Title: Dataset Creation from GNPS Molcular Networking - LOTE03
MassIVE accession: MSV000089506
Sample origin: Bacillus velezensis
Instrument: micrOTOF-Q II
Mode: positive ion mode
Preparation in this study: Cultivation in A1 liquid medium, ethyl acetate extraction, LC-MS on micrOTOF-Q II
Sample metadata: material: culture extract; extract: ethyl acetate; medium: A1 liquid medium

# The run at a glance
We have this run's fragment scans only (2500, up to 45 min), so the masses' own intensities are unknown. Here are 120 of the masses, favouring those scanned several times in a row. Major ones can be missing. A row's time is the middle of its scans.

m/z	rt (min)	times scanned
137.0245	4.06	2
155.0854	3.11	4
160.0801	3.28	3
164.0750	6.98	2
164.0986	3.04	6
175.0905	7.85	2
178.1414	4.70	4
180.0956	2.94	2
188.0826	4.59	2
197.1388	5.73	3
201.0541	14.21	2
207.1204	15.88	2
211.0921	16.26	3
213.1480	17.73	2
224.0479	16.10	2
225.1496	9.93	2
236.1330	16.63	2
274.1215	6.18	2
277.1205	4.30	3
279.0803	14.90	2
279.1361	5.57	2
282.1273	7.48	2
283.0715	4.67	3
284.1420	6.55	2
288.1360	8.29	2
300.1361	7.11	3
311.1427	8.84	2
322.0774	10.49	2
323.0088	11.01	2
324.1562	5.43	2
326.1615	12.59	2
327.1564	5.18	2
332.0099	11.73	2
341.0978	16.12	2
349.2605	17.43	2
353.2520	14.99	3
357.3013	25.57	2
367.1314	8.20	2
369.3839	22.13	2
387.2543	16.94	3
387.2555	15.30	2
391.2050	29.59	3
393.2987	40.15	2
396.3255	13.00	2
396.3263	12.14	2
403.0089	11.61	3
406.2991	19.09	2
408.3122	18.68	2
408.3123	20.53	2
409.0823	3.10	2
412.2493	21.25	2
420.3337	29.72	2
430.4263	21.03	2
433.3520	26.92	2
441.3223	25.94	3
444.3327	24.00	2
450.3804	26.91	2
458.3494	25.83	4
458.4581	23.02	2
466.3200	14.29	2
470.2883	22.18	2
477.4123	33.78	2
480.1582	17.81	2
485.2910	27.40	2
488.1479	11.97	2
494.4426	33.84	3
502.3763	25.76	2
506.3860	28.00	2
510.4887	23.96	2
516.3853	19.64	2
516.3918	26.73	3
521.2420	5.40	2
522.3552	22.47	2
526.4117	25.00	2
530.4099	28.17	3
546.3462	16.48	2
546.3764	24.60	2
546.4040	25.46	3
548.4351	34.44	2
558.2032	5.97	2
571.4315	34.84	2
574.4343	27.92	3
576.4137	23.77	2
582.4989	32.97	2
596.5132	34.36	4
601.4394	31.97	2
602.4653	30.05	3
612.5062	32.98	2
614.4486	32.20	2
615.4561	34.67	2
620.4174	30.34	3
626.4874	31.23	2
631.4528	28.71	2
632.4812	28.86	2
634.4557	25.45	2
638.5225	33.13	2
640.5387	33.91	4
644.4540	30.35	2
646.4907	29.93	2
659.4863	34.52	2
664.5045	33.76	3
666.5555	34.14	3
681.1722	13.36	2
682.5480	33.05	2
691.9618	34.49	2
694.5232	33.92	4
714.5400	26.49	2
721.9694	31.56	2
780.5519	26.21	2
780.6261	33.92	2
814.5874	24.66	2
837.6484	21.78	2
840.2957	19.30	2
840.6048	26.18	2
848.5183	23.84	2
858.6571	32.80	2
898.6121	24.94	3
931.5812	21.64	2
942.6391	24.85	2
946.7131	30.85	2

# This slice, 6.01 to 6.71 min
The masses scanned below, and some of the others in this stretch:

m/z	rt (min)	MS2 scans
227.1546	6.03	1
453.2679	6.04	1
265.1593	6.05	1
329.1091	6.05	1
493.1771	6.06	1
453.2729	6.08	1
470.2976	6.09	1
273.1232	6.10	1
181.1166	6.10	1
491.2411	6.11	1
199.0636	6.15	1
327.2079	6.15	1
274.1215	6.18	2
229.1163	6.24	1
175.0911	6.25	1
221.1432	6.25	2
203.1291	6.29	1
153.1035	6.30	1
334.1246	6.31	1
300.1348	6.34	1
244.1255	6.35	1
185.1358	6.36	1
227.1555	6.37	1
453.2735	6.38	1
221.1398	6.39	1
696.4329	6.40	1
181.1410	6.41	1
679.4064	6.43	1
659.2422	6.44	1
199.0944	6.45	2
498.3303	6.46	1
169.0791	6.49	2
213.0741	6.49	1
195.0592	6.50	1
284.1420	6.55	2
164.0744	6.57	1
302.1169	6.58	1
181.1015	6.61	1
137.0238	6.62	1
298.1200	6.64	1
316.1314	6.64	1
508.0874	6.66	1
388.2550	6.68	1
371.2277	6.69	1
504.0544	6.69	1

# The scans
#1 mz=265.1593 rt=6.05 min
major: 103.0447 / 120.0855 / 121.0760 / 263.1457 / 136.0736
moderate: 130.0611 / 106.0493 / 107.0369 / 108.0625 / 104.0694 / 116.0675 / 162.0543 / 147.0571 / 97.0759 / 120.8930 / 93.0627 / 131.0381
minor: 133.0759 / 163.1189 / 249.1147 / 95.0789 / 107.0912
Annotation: Small ions: 106.0493 C3H8NO3+. No confident formula. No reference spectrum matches.

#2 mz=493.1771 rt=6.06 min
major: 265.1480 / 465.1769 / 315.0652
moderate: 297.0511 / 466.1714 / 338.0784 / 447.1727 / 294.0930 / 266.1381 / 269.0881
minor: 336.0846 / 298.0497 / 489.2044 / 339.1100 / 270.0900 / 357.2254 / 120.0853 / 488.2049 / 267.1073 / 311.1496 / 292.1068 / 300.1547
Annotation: Ranked ion formulas (unconfirmed): C25H34ClN2O2S2+, score 0.10. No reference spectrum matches.

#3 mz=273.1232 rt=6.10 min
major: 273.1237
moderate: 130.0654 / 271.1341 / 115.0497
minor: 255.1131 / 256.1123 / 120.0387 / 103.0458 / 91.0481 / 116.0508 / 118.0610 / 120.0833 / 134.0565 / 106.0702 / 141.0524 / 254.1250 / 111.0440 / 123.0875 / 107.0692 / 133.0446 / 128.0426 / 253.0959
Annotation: Losses from the precursor: H2O to 255.1131. Small ions: 130.0654 C9H8N+, 115.0497 C4H7N2O2+, 107.0692 C4H11O3+. Commonly read as 130.0654 (indole methylene), though other structures fit. No confident formula. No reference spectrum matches.

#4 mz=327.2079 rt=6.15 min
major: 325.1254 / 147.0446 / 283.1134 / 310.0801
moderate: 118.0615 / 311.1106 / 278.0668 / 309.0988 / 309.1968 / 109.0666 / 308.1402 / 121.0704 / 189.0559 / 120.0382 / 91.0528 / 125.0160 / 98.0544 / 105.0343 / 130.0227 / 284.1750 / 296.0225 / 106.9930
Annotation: Best ion formula, uncertain: C20H27N2O2+. Much of the strong signal is not assigned to this ion.

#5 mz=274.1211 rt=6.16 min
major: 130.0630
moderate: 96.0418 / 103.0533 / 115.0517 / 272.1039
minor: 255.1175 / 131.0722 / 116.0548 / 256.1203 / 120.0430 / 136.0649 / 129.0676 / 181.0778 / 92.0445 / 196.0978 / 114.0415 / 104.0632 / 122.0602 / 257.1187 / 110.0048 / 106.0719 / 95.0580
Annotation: Best ion formula, uncertain: C14H16N3O3+. This scan alone may not settle the call.
Assigned peaks: 196.0978 = C10H14NO3+ (loss of C4H2N2); 122.0602 = C7H8NO+; 103.0533 = C8H7+

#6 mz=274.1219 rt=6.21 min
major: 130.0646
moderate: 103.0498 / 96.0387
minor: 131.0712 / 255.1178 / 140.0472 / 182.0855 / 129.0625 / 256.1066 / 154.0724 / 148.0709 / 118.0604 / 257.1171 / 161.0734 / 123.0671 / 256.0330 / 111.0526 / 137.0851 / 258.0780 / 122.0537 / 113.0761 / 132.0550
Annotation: Best ion formula, uncertain: C14H16N3O3+. This scan alone may not settle the call.
Assigned peaks: 256.1066 = C14H14N3O2+ (loss of H2O); 131.0712 = C6H11O3+; 130.0646 = C9H8N+; 103.0498 = C3H7N2O2+

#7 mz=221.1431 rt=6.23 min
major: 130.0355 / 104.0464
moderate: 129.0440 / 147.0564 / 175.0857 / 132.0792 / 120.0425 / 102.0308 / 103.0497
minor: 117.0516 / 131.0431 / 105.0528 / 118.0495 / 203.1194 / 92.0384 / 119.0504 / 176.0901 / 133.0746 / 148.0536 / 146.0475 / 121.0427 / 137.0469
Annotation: No confident formula. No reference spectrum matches.

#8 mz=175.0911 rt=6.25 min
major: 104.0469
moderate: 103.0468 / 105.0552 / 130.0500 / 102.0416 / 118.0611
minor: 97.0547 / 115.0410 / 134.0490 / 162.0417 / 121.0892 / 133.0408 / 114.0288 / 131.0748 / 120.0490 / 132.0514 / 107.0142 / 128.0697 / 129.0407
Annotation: No confident formula. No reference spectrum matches.

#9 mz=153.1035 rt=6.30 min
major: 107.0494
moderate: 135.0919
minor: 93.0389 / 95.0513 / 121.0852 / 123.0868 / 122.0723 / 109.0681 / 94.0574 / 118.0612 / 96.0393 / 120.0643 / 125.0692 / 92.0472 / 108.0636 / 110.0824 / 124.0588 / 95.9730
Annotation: Ion C8H13N2O+, likely [M+H]+ of C8H12N2O; structure open.
Assigned peaks: 135.0919 = C8H11N2+ (loss of H2O); 107.0494 = C7H7O+ (loss of CH6N2)
Chance of each structure for C8H12N2O [M+H]+: 2-[(aminomethylamino)methyl]phenol, NCNCc1ccccc1O (0.15); 3-[[amino(methyl)amino]methyl]phenol, CN(N)Cc1cccc(O)c1 (0.09); none of these (0.76)

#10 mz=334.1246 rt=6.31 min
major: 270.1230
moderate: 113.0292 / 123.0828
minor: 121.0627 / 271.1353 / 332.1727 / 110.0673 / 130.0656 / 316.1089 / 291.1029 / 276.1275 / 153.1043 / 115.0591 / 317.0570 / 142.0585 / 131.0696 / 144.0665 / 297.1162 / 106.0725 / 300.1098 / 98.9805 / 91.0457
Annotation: Small ions: 144.0665 C6H10NO3+, 130.0656 C9H8N+. No confident formula. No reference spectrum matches.

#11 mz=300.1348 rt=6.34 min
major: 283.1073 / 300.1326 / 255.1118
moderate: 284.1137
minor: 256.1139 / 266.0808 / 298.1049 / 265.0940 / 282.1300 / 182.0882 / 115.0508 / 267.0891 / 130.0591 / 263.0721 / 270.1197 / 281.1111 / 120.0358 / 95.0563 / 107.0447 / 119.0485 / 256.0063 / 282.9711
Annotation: Ion C16H18N3O3+, likely [M+H]+ of C16H17N3O3; structure open. This scan alone may not settle the call.
Assigned peaks: 300.1326 = C16H18N3O3+ precursor; 284.1137 = C16H16N2O3+•; 283.1073 = C16H15N2O3+ (loss of NH3); 255.1118 = C15H15N2O2+ (loss of CH3NO)

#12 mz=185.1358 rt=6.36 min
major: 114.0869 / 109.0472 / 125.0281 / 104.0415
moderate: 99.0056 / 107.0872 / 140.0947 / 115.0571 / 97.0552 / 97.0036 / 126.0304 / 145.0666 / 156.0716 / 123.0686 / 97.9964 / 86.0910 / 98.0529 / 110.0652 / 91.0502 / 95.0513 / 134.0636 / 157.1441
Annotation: Losses from the precursor: C6H6 to 107.0872. No confident formula. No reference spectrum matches.

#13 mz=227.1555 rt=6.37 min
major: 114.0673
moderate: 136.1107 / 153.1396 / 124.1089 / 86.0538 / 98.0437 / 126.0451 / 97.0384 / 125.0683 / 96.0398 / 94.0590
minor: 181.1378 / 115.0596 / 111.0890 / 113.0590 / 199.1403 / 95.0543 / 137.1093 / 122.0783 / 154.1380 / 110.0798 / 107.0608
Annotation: Best ion formula, uncertain: C15H19N2+. Much of the strong signal is not assigned to this ion.

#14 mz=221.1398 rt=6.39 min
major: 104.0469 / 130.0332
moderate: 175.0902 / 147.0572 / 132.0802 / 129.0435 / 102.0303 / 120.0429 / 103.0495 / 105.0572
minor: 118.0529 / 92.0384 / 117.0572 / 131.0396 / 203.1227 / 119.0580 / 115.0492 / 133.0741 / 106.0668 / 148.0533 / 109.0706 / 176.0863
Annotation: No confident formula. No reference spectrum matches.

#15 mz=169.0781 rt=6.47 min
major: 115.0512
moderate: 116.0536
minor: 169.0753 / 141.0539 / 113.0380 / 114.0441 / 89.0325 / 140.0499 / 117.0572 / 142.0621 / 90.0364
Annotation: Ion formula C11H9N2+; adduct and structure open. This scan alone may not settle the call. Much of the strong signal is not assigned to this ion.

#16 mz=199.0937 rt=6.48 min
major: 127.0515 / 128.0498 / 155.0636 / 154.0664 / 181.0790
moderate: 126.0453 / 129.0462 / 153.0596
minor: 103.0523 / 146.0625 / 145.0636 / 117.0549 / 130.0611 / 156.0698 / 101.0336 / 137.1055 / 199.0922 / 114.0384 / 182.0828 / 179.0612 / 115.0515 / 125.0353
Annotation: Small ions: 117.0549 C5H9O3+. No confident formula. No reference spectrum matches.

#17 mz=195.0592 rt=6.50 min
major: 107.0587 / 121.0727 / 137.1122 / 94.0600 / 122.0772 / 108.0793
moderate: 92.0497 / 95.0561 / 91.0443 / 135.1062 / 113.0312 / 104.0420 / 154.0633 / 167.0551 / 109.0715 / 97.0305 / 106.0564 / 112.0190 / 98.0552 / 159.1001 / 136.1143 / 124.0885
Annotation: Small ions: 92.0497 C6H6N+. No confident formula. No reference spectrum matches.

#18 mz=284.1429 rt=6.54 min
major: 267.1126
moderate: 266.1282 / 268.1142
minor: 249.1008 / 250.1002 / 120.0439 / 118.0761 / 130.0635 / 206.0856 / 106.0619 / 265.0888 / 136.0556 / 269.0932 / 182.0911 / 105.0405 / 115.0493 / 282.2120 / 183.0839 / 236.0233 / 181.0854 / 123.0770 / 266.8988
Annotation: Likely metal adduct ion.

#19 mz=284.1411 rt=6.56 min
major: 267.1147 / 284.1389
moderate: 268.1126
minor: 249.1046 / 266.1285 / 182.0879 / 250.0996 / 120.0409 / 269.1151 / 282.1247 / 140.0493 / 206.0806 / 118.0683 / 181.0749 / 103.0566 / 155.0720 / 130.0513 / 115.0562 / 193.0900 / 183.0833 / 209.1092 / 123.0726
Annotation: Likely metal adduct ion.

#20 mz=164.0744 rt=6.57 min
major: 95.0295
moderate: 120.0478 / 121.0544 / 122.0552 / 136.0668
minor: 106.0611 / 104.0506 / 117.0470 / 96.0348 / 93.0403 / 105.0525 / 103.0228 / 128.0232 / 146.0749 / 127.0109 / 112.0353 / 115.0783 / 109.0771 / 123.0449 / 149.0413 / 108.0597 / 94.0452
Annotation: No confident formula. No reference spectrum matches.

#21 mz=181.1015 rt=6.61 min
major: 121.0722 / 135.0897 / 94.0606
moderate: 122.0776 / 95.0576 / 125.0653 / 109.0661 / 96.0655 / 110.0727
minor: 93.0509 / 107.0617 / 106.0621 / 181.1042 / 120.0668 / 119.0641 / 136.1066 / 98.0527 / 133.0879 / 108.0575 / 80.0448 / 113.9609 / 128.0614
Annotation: No confident formula. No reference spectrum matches.

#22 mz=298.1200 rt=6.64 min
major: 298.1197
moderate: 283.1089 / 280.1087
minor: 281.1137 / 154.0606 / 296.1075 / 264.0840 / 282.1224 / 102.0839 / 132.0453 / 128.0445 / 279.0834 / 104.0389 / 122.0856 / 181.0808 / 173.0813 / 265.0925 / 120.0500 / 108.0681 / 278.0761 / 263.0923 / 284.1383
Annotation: Ion C16H16N3O3+, likely [M+H]+ of C16H15N3O3; structure open.

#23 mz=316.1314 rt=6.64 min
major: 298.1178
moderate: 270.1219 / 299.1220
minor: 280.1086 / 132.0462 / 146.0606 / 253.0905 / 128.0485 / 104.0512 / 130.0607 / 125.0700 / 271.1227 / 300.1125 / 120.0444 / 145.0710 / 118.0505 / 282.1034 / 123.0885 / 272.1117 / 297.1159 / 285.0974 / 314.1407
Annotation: Ion C16H18N3O4+, likely [M+H]+ of C16H17N3O4; structure open.
Assigned peaks: 298.1178 = C16H16N3O3+ (loss of H2O); 280.1086 = C16H14N3O2+ (loss of 2 H2O); 146.0606 = C9H8NO+; 128.0485 = C9H6N+
Chance of each structure for C16H17N3O4 [M+H]+: Asperochramide D, O=C1NC(CC2(O)C(=O)Nc3ccccc32)C(=O)N2CCCC12 (0.19); O=C1C2CCCN2C(=O)C2(O)CC3(O)c4ccccc4NC3N12 (in silico) (0.03); O=C1C2C(O)C3(O)c4ccccc4NC3N2C(=O)C2CCCN12 (in silico) (0.03); none of these (0.75)

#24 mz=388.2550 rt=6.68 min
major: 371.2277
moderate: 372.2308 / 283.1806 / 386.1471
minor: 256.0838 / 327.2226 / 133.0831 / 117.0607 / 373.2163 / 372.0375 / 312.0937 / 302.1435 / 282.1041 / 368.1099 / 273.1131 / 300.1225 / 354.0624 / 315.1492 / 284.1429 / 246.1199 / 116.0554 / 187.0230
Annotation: Losses from the precursor: NH3 to 371.2277. Ranked ion formulas (unconfirmed): C20H38NO4S+, score 0.13. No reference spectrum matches.

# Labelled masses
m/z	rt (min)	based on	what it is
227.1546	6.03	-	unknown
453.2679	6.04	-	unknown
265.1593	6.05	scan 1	unknown
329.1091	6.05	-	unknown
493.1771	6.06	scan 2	unknown
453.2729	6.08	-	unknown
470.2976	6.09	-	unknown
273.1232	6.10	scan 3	unknown
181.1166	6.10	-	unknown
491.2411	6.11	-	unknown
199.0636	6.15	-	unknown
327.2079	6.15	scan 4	tentatively C20H27N2O2+ (the spectrum may be mixed)
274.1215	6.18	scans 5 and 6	tentatively C14H16N3O3+
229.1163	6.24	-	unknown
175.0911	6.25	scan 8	unknown
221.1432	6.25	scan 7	unknown
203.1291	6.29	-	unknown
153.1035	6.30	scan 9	probably C8H12N2O [M+H]+
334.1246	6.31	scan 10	unknown
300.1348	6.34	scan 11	probably C16H17N3O3 [M+H]+
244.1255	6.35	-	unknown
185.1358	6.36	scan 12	unknown
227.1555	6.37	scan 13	tentatively C15H19N2+ (the spectrum may be mixed)
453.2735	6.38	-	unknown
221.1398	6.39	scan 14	unknown
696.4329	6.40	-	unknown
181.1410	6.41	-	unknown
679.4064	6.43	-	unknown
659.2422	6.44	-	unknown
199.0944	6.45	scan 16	unknown
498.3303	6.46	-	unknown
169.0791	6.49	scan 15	probably C11H9N2+ (the spectrum may be mixed)
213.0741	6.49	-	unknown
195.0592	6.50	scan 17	unknown
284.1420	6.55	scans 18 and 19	probably a metal adduct ion
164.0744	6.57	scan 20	unknown
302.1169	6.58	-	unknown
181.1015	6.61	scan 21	unknown
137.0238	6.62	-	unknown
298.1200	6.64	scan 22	probably C16H15N3O3 [M+H]+
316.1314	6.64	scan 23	probably C16H17N3O4 [M+H]+
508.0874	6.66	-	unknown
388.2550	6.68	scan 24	unknown
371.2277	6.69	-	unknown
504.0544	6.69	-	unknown